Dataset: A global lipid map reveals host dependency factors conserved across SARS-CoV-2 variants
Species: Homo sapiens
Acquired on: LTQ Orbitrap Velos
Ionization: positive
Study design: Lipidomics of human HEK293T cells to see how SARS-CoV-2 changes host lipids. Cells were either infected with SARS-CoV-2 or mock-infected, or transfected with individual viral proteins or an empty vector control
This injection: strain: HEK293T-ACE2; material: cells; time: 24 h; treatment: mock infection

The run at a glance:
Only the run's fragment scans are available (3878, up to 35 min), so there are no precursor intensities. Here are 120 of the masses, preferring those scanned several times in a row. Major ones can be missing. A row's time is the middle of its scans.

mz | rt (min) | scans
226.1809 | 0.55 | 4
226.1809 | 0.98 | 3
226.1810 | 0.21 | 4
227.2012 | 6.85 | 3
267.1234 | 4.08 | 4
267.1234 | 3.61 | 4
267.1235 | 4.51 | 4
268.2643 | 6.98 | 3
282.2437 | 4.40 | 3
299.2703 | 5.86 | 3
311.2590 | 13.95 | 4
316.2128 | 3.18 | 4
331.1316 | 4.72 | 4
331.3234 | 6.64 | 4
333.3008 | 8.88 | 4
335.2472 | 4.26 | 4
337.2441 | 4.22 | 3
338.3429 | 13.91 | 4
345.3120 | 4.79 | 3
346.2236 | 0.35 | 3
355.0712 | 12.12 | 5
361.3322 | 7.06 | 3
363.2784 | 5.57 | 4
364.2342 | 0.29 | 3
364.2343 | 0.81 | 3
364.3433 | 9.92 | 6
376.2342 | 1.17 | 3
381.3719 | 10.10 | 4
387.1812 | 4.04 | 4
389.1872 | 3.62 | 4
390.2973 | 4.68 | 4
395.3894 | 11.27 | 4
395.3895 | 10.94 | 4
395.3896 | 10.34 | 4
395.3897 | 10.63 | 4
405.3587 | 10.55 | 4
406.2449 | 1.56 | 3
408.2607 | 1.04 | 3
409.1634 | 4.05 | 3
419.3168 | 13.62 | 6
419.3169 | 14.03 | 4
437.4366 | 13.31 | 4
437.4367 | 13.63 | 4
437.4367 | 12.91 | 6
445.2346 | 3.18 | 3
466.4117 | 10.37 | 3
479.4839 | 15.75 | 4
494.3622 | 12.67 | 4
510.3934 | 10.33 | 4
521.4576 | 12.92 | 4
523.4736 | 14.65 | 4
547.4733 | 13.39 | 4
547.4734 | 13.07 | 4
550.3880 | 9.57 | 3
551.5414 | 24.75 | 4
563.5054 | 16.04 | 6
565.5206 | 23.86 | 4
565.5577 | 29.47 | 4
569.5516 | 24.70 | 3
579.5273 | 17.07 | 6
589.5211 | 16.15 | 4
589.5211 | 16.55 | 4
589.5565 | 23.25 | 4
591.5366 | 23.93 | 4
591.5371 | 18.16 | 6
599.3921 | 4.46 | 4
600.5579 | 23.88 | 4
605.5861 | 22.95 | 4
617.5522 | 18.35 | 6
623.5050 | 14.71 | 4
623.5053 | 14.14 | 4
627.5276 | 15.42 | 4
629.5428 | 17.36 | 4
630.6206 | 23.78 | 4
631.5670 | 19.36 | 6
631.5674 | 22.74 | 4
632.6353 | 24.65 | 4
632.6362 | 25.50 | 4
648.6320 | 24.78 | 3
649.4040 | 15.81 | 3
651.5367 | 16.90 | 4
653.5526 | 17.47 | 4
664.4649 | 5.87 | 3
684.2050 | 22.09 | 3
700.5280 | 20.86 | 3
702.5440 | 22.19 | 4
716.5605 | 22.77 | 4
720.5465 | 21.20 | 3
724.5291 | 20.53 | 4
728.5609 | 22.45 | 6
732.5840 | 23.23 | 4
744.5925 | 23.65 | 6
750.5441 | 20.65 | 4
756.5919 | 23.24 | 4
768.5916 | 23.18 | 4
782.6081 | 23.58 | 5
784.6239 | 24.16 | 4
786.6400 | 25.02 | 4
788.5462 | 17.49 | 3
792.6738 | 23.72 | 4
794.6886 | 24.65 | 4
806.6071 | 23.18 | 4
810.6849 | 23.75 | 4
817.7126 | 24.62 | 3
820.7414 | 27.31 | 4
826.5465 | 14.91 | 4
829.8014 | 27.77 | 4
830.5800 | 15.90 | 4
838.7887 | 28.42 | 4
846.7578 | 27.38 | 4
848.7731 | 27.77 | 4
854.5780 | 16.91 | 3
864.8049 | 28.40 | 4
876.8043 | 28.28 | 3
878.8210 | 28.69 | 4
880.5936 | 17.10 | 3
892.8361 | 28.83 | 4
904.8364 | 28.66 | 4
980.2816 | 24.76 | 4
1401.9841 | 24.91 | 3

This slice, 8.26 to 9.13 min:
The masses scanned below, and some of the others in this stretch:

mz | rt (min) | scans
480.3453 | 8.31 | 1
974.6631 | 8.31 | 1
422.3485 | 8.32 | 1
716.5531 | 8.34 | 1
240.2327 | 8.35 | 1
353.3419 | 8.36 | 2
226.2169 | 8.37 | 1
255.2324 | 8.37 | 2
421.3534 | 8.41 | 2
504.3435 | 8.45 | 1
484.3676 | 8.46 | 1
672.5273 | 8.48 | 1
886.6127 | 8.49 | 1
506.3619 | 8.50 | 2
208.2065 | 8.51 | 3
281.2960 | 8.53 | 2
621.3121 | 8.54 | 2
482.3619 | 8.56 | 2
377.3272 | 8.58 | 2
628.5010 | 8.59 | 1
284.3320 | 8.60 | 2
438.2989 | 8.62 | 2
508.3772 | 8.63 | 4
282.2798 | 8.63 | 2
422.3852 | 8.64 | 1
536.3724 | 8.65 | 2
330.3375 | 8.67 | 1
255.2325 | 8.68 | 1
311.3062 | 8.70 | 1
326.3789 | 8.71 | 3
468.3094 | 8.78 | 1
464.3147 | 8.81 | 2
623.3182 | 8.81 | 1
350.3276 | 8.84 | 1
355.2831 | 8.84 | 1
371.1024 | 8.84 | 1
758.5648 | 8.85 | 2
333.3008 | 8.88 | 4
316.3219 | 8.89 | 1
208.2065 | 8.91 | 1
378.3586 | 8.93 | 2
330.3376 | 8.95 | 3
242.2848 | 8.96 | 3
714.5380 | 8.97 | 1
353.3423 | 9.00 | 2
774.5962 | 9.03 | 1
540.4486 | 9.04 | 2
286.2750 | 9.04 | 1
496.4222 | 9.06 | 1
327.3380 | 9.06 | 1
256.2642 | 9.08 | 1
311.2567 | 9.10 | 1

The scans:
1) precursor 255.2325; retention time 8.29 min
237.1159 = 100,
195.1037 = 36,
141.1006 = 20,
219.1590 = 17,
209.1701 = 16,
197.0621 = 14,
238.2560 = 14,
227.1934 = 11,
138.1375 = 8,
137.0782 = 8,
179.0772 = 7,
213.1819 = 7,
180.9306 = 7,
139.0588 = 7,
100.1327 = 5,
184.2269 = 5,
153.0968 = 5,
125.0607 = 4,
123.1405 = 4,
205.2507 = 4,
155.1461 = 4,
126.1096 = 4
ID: Best ion formula, uncertain: C16H31O2+. Some main peaks are unassigned, so the spectrum may be mixed.

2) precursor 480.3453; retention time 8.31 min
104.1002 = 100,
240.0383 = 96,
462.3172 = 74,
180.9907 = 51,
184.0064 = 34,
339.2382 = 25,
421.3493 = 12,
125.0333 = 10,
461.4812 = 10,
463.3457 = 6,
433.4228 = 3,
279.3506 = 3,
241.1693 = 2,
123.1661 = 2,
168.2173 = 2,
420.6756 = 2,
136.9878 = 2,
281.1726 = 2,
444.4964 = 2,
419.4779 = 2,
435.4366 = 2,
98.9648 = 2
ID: Best ion formula, uncertain: C24H51NO6P+. This scan alone may not settle the call. Some main peaks are unassigned, so the spectrum may be mixed.

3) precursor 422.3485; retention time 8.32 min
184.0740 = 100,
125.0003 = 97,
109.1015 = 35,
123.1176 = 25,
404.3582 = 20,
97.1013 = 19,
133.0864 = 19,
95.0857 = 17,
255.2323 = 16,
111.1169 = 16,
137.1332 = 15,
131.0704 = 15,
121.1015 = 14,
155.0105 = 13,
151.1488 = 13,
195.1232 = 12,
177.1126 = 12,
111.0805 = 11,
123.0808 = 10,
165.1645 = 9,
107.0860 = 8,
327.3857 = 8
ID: Fragments with one fitting formula: 165.1645 C12H21+, 151.1488 C11H19+, 137.1332 C10H17+, 133.0864 C6H13O3+, 123.1176 C9H15+, 123.0808 C8H11O+, 121.1015 C9H13+, 111.1169 C8H15+, 109.1015 C8H13+, 107.0860 C8H11+, 97.1013 C7H13+, 95.0857 C7H11+. Commonly read as 133.0864 (polyethylene glycol unit), though other structures fit.

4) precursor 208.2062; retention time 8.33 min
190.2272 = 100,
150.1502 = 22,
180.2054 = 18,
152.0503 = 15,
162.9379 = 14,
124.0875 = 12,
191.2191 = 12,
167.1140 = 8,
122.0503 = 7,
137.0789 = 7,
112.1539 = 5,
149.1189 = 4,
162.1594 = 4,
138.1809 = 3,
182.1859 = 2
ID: Best ion formula, uncertain: C14H26N+. This scan alone may not settle the call. Some main peaks are unassigned, so the spectrum may be mixed.

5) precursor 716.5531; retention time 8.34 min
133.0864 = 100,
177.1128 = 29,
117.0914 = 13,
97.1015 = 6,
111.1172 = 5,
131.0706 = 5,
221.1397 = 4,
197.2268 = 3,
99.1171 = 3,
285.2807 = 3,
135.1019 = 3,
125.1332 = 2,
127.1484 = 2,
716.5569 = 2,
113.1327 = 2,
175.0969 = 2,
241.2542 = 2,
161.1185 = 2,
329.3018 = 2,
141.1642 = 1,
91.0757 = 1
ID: Tentatively CCCCCCCCCCCCCCOCCOCCOCCOCCOCCOCCOCCOCCOCCOCCOCCO or a related isomer (C36H74O12, [M+NH4]+). Estimated probability 0.52.
Peak formulas, by exact mass:
- 716.5569 C36H78NO12+ precursor
- 221.1397 C10H21O5+
- 177.1128 C8H17O4+
- 133.0864 C6H13O3+
- 131.0706 C6H11O3+
- 117.0914 C6H13O2+
- 111.1172 C8H15+
- 97.1015 C7H13+

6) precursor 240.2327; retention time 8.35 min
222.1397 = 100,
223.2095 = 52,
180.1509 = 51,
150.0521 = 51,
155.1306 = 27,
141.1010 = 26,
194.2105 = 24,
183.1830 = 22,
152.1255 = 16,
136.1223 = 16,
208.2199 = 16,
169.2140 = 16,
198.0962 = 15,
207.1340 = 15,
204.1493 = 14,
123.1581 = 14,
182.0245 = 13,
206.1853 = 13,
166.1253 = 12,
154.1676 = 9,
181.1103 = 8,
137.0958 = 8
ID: Best ion formula, uncertain: C15H30NO+. Some main peaks are unassigned, so the spectrum may be mixed.

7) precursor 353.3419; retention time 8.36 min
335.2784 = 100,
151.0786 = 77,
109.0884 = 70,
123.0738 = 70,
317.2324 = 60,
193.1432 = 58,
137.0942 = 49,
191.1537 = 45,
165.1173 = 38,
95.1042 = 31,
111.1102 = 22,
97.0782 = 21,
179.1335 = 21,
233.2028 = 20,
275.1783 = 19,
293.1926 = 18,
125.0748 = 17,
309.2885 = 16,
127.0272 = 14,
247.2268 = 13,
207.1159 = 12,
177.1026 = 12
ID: Composition C23H45O2+; not identified further. This scan alone may not settle the call. Some main peaks are unassigned, so the spectrum may be mixed.

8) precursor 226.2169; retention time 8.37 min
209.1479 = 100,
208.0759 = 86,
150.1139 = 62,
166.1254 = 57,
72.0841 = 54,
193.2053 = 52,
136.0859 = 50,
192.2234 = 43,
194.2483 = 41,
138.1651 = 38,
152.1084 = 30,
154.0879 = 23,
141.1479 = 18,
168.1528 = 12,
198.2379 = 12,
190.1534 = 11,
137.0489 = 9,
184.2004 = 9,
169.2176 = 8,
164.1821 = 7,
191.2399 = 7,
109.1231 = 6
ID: Best ion formula, uncertain: C14H28NO+. Another ion of the same compound would help confirm this. Some main peaks are unassigned, so the spectrum may be mixed.

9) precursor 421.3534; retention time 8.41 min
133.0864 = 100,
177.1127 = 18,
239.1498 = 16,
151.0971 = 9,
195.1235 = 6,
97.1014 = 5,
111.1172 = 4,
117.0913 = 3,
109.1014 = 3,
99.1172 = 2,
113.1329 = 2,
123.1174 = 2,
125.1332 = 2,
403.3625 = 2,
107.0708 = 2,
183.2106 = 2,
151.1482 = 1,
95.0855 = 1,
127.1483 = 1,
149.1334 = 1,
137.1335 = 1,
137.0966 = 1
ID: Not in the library, but it fragments like Laureth-5 (CCCCCCCCCCCCOCCOCCOCCOCCOCCO) offset by +14.0157 = +CH2. (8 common, 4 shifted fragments) So [M+H]+ of C23H48O6. The scaffold is a hypothesis.
Peak formulas, by exact mass:
- 239.1498 C10H23O6+
- 195.1235 C8H19O5+
- 183.2106 C13H27+
- 151.0971 C6H15O4+
- 127.1483 C9H19+
- 125.1332 C9H17+
- 117.0913 C6H13O2+
- 113.1329 C8H17+
- 111.1172 C8H15+
- 99.1172 C7H15+
- 97.1014 C7H13+

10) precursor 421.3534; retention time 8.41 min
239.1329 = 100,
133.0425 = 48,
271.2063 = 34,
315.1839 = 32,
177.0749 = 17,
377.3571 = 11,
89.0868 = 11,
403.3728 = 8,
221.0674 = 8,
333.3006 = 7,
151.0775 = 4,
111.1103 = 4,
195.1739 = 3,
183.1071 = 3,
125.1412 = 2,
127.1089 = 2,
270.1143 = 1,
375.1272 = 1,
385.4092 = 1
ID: Composition C23H49O6+; not identified further. This scan alone may not settle the call. Some main peaks are unassigned, so the spectrum may be mixed.

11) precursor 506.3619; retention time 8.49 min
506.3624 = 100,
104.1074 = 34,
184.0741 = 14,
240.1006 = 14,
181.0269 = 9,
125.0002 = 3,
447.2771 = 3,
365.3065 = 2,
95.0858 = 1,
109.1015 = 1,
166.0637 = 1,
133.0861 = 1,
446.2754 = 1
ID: C26H53NO6P+; most likely C26H52NO6P as [M+H]+. No structure assigned. Estimated probability 0.98.
Peak formulas, by exact mass:
- 506.3624 C26H53NO6P+ precursor
- 365.3065 C23H41O3+
- 240.1006 C8H19NO5P+
- 184.0741 C5H15NO4P+
- 181.0269 C5H10O5P+
- 125.0002 C2H6O4P+
- 104.1074 C5H14NO+

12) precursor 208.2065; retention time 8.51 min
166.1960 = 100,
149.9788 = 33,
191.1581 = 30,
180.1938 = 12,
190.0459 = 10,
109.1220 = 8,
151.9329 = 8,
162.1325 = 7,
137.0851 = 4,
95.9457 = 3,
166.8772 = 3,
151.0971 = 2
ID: Best ion formula, uncertain: C14H26N+. Some main peaks are unassigned, so the spectrum may be mixed.

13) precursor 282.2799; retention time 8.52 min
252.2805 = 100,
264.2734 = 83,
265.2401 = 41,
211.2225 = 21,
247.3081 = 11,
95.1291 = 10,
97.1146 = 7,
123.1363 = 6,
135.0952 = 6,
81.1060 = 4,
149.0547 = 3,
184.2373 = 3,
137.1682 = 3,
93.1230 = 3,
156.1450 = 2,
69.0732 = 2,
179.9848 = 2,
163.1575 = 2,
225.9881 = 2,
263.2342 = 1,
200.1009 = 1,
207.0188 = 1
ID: Best ion formula, uncertain: C18H36NO+.

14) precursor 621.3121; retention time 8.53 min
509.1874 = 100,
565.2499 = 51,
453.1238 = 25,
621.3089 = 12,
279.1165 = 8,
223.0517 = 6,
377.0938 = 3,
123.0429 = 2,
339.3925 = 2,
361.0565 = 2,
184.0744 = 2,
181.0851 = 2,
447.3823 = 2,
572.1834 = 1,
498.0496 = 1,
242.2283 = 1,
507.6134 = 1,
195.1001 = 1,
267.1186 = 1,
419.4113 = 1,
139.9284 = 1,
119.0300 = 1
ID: Best ion formula, uncertain: C33H51O7P2+. The call may need more than this one scan. Estimated probability 0.64.
Peak formulas, by exact mass:
- 621.3089 C33H51O7P2+ precursor
- 565.2499 C29H43O7P2+
- 509.1874 C25H35O7P2+
- 453.1238 C21H27O7P2+
- 279.1165 C15H20O3P+

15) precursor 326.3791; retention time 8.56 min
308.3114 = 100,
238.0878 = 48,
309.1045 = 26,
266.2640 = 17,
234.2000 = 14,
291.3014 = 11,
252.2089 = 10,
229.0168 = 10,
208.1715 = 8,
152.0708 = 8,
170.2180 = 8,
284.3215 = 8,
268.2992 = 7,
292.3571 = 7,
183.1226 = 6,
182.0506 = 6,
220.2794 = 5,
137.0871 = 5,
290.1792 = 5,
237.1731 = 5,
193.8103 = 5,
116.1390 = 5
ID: Best ion formula, uncertain: C22H48N+. Some main peaks are unassigned, so the spectrum may be mixed.

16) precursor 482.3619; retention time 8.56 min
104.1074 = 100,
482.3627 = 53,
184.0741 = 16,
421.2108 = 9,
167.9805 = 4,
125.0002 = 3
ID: Probably LPC O-16:0, C24H52NO6P, as [M+H]+. Estimated probability 0.77.
Peak formulas, by exact mass:
- 482.3627 C24H53NO6P+ precursor
- 184.0741 C5H15NO4P+
- 104.1074 C5H14NO+

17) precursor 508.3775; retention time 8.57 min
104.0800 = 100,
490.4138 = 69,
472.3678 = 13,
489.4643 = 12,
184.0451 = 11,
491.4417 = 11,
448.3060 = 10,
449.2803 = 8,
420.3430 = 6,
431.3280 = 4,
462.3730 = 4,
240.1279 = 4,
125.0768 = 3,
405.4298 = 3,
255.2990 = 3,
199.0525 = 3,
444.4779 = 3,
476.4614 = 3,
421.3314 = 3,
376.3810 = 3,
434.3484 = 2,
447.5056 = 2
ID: Best ion formula, uncertain: C26H55NO6P+. Some main peaks are unassigned, so the spectrum may be mixed.

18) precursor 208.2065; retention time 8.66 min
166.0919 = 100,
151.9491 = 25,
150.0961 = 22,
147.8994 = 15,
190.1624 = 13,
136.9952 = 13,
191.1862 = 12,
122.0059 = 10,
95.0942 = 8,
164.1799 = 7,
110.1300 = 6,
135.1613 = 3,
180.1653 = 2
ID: Best ion formula, uncertain: C14H26N+. Some main peaks are unassigned, so the spectrum may be mixed.

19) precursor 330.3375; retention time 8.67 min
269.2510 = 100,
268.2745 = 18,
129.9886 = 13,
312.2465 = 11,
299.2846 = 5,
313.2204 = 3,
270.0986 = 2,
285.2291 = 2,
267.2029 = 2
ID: Best ion formula, uncertain: C20H44NO2+. This scan alone may not settle the call. Some main peaks are unassigned, so the spectrum may be mixed.

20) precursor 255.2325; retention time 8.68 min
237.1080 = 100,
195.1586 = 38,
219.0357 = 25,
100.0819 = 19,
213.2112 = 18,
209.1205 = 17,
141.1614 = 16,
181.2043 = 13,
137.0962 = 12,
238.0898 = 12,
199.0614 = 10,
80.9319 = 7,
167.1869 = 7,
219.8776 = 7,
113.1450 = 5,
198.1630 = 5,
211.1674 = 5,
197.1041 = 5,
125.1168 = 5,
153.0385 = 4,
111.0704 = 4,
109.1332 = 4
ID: Best ion formula, uncertain: C16H31O2+. Some main peaks are unassigned, so the spectrum may be mixed.

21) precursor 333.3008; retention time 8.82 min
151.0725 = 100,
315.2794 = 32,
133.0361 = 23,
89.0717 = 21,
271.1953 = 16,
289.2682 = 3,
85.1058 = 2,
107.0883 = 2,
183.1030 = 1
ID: Composition C19H41O4+; not identified further. This scan alone may not settle the call. Some main peaks are unassigned, so the spectrum may be mixed.

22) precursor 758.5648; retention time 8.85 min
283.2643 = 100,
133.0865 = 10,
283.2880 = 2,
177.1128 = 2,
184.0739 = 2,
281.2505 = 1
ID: Likely CCCCCCCCCCCCCCCC(=O)OCCOCCOCCOCCOCCOCCOCCOCCOCCOCCOCCO or a close isomer (C38H76O13, [M+NH4]+). Estimated probability 0.73.
Peak formulas, by exact mass:
- 283.2643 C18H35O2+
- 133.0865 C6H13O3+

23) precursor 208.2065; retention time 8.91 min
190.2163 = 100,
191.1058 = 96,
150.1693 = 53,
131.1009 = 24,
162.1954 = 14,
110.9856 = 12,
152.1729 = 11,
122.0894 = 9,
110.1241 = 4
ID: Best ion formula, uncertain: C14H26N+. Some main peaks are unassigned, so the spectrum may be mixed.

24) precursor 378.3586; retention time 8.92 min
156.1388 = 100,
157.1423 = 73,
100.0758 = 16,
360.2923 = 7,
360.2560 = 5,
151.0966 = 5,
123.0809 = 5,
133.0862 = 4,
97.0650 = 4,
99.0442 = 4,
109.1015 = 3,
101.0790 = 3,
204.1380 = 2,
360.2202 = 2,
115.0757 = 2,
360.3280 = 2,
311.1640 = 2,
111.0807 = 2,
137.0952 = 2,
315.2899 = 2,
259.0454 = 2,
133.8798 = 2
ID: Best ion formula, uncertain: C21H48NO4+. The call may need more than this one scan. Estimated probability 0.68.
Peak formulas, by exact mass:
- 156.1388 C9H18NO+
- 151.0966 C6H15O4+
- 123.0809 C8H11O+

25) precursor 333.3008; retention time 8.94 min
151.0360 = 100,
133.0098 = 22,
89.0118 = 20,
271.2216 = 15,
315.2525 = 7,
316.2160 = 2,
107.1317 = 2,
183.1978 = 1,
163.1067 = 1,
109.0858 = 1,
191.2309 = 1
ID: Composition C19H41O4+; not identified further. This scan alone may not settle the call. Some main peaks are unassigned, so the spectrum may be mixed.

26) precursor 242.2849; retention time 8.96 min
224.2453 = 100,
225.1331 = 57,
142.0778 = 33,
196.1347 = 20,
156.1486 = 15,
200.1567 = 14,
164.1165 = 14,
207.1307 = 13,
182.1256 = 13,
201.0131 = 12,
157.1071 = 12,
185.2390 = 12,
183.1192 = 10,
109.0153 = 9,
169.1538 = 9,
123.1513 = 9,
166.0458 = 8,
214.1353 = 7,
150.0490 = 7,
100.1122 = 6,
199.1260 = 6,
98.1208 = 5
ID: Best ion formula, uncertain: C16H36N+. Some main peaks are unassigned, so the spectrum may be mixed.

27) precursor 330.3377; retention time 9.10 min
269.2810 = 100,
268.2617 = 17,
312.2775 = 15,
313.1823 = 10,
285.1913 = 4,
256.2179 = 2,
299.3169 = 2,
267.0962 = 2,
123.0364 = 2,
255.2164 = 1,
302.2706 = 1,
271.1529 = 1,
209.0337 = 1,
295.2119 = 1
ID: Best ion formula, uncertain: C20H44NO2+. Some main peaks are unassigned, so the spectrum may be mixed.

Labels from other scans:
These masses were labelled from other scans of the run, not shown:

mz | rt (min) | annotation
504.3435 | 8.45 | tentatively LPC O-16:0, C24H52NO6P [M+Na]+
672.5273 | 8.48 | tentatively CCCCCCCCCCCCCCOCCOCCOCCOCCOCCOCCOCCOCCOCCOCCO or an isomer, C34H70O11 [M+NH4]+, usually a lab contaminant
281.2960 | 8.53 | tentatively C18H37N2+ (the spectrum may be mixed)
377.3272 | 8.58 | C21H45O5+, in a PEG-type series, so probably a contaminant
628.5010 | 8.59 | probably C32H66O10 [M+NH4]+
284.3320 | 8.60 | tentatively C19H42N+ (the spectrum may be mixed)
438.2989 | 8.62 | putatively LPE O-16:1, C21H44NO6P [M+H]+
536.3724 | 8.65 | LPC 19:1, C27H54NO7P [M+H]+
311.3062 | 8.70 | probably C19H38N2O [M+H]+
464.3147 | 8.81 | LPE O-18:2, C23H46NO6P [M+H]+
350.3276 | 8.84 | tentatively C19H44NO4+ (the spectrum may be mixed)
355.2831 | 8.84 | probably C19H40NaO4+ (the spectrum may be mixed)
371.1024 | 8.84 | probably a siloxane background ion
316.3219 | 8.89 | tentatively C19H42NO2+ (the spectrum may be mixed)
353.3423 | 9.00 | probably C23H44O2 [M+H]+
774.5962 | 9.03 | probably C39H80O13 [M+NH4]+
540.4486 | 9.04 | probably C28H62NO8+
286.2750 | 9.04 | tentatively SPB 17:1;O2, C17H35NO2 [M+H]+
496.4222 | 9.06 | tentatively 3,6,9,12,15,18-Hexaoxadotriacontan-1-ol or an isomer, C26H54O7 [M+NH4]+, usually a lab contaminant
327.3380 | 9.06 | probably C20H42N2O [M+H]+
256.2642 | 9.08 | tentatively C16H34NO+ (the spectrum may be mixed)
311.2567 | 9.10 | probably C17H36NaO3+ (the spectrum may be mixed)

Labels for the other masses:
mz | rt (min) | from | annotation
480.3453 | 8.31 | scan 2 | tentatively C24H51NO6P+ (the spectrum may be mixed)
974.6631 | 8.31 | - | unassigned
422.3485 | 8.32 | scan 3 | unassigned
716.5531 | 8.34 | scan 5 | tentatively CCCCCCCCCCCCCCOCCOCCOCCOCCOCCOCCOCCOCCOCCOCCOCCO or an isomer, C36H74O12 [M+NH4]+, usually a lab contaminant
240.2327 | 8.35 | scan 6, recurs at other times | tentatively C15H30NO+ (the spectrum may be mixed) (perhaps background, or a peak's tail)
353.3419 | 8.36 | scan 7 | probably C23H45O2+ (the spectrum may be mixed)
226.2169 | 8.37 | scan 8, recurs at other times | tentatively C14H28NO+ (the spectrum may be mixed) (perhaps background, or a peak's tail)
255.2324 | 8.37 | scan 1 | tentatively C16H31O2+ (the spectrum may be mixed)
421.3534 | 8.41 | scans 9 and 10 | probably C23H48O6 [M+H]+, in a PEG-type series, so probably a contaminant
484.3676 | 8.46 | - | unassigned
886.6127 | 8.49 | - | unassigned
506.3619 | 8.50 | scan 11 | probably C26H52NO6P [M+H]+
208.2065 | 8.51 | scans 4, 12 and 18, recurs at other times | tentatively C14H26N+ (the spectrum may be mixed) (perhaps background, or a peak's tail)
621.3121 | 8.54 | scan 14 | tentatively C33H51O7P2+
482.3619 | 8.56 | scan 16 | likely LPC O-16:0, C24H52NO6P [M+H]+
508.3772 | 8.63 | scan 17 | tentatively C26H55NO6P+ (the spectrum may be mixed)
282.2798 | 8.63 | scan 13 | tentatively C18H36NO+
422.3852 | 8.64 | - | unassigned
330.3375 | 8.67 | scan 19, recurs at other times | tentatively C20H44NO2+ (the spectrum may be mixed) (perhaps background, or a peak's tail)
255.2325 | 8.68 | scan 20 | tentatively C16H31O2+ (the spectrum may be mixed)
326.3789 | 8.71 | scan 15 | tentatively C22H48N+ (the spectrum may be mixed)
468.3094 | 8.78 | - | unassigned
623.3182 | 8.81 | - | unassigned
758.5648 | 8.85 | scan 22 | likely CCCCCCCCCCCCCCCC(=O)OCCOCCOCCOCCOCCOCCOCCOCCOCCOCCOCCO or an isomer, C38H76O13 [M+NH4]+, usually a lab contaminant
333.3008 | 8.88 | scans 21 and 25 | probably C19H41O4+ (the spectrum may be mixed), in a PEG-type series, so probably a contaminant
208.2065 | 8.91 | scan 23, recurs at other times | tentatively C14H26N+ (the spectrum may be mixed) (perhaps background, or a peak's tail)
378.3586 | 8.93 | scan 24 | tentatively C21H48NO4+
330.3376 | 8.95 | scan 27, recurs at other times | tentatively C20H44NO2+ (the spectrum may be mixed) (perhaps background, or a peak's tail)
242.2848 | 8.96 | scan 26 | tentatively C16H36N+ (the spectrum may be mixed)
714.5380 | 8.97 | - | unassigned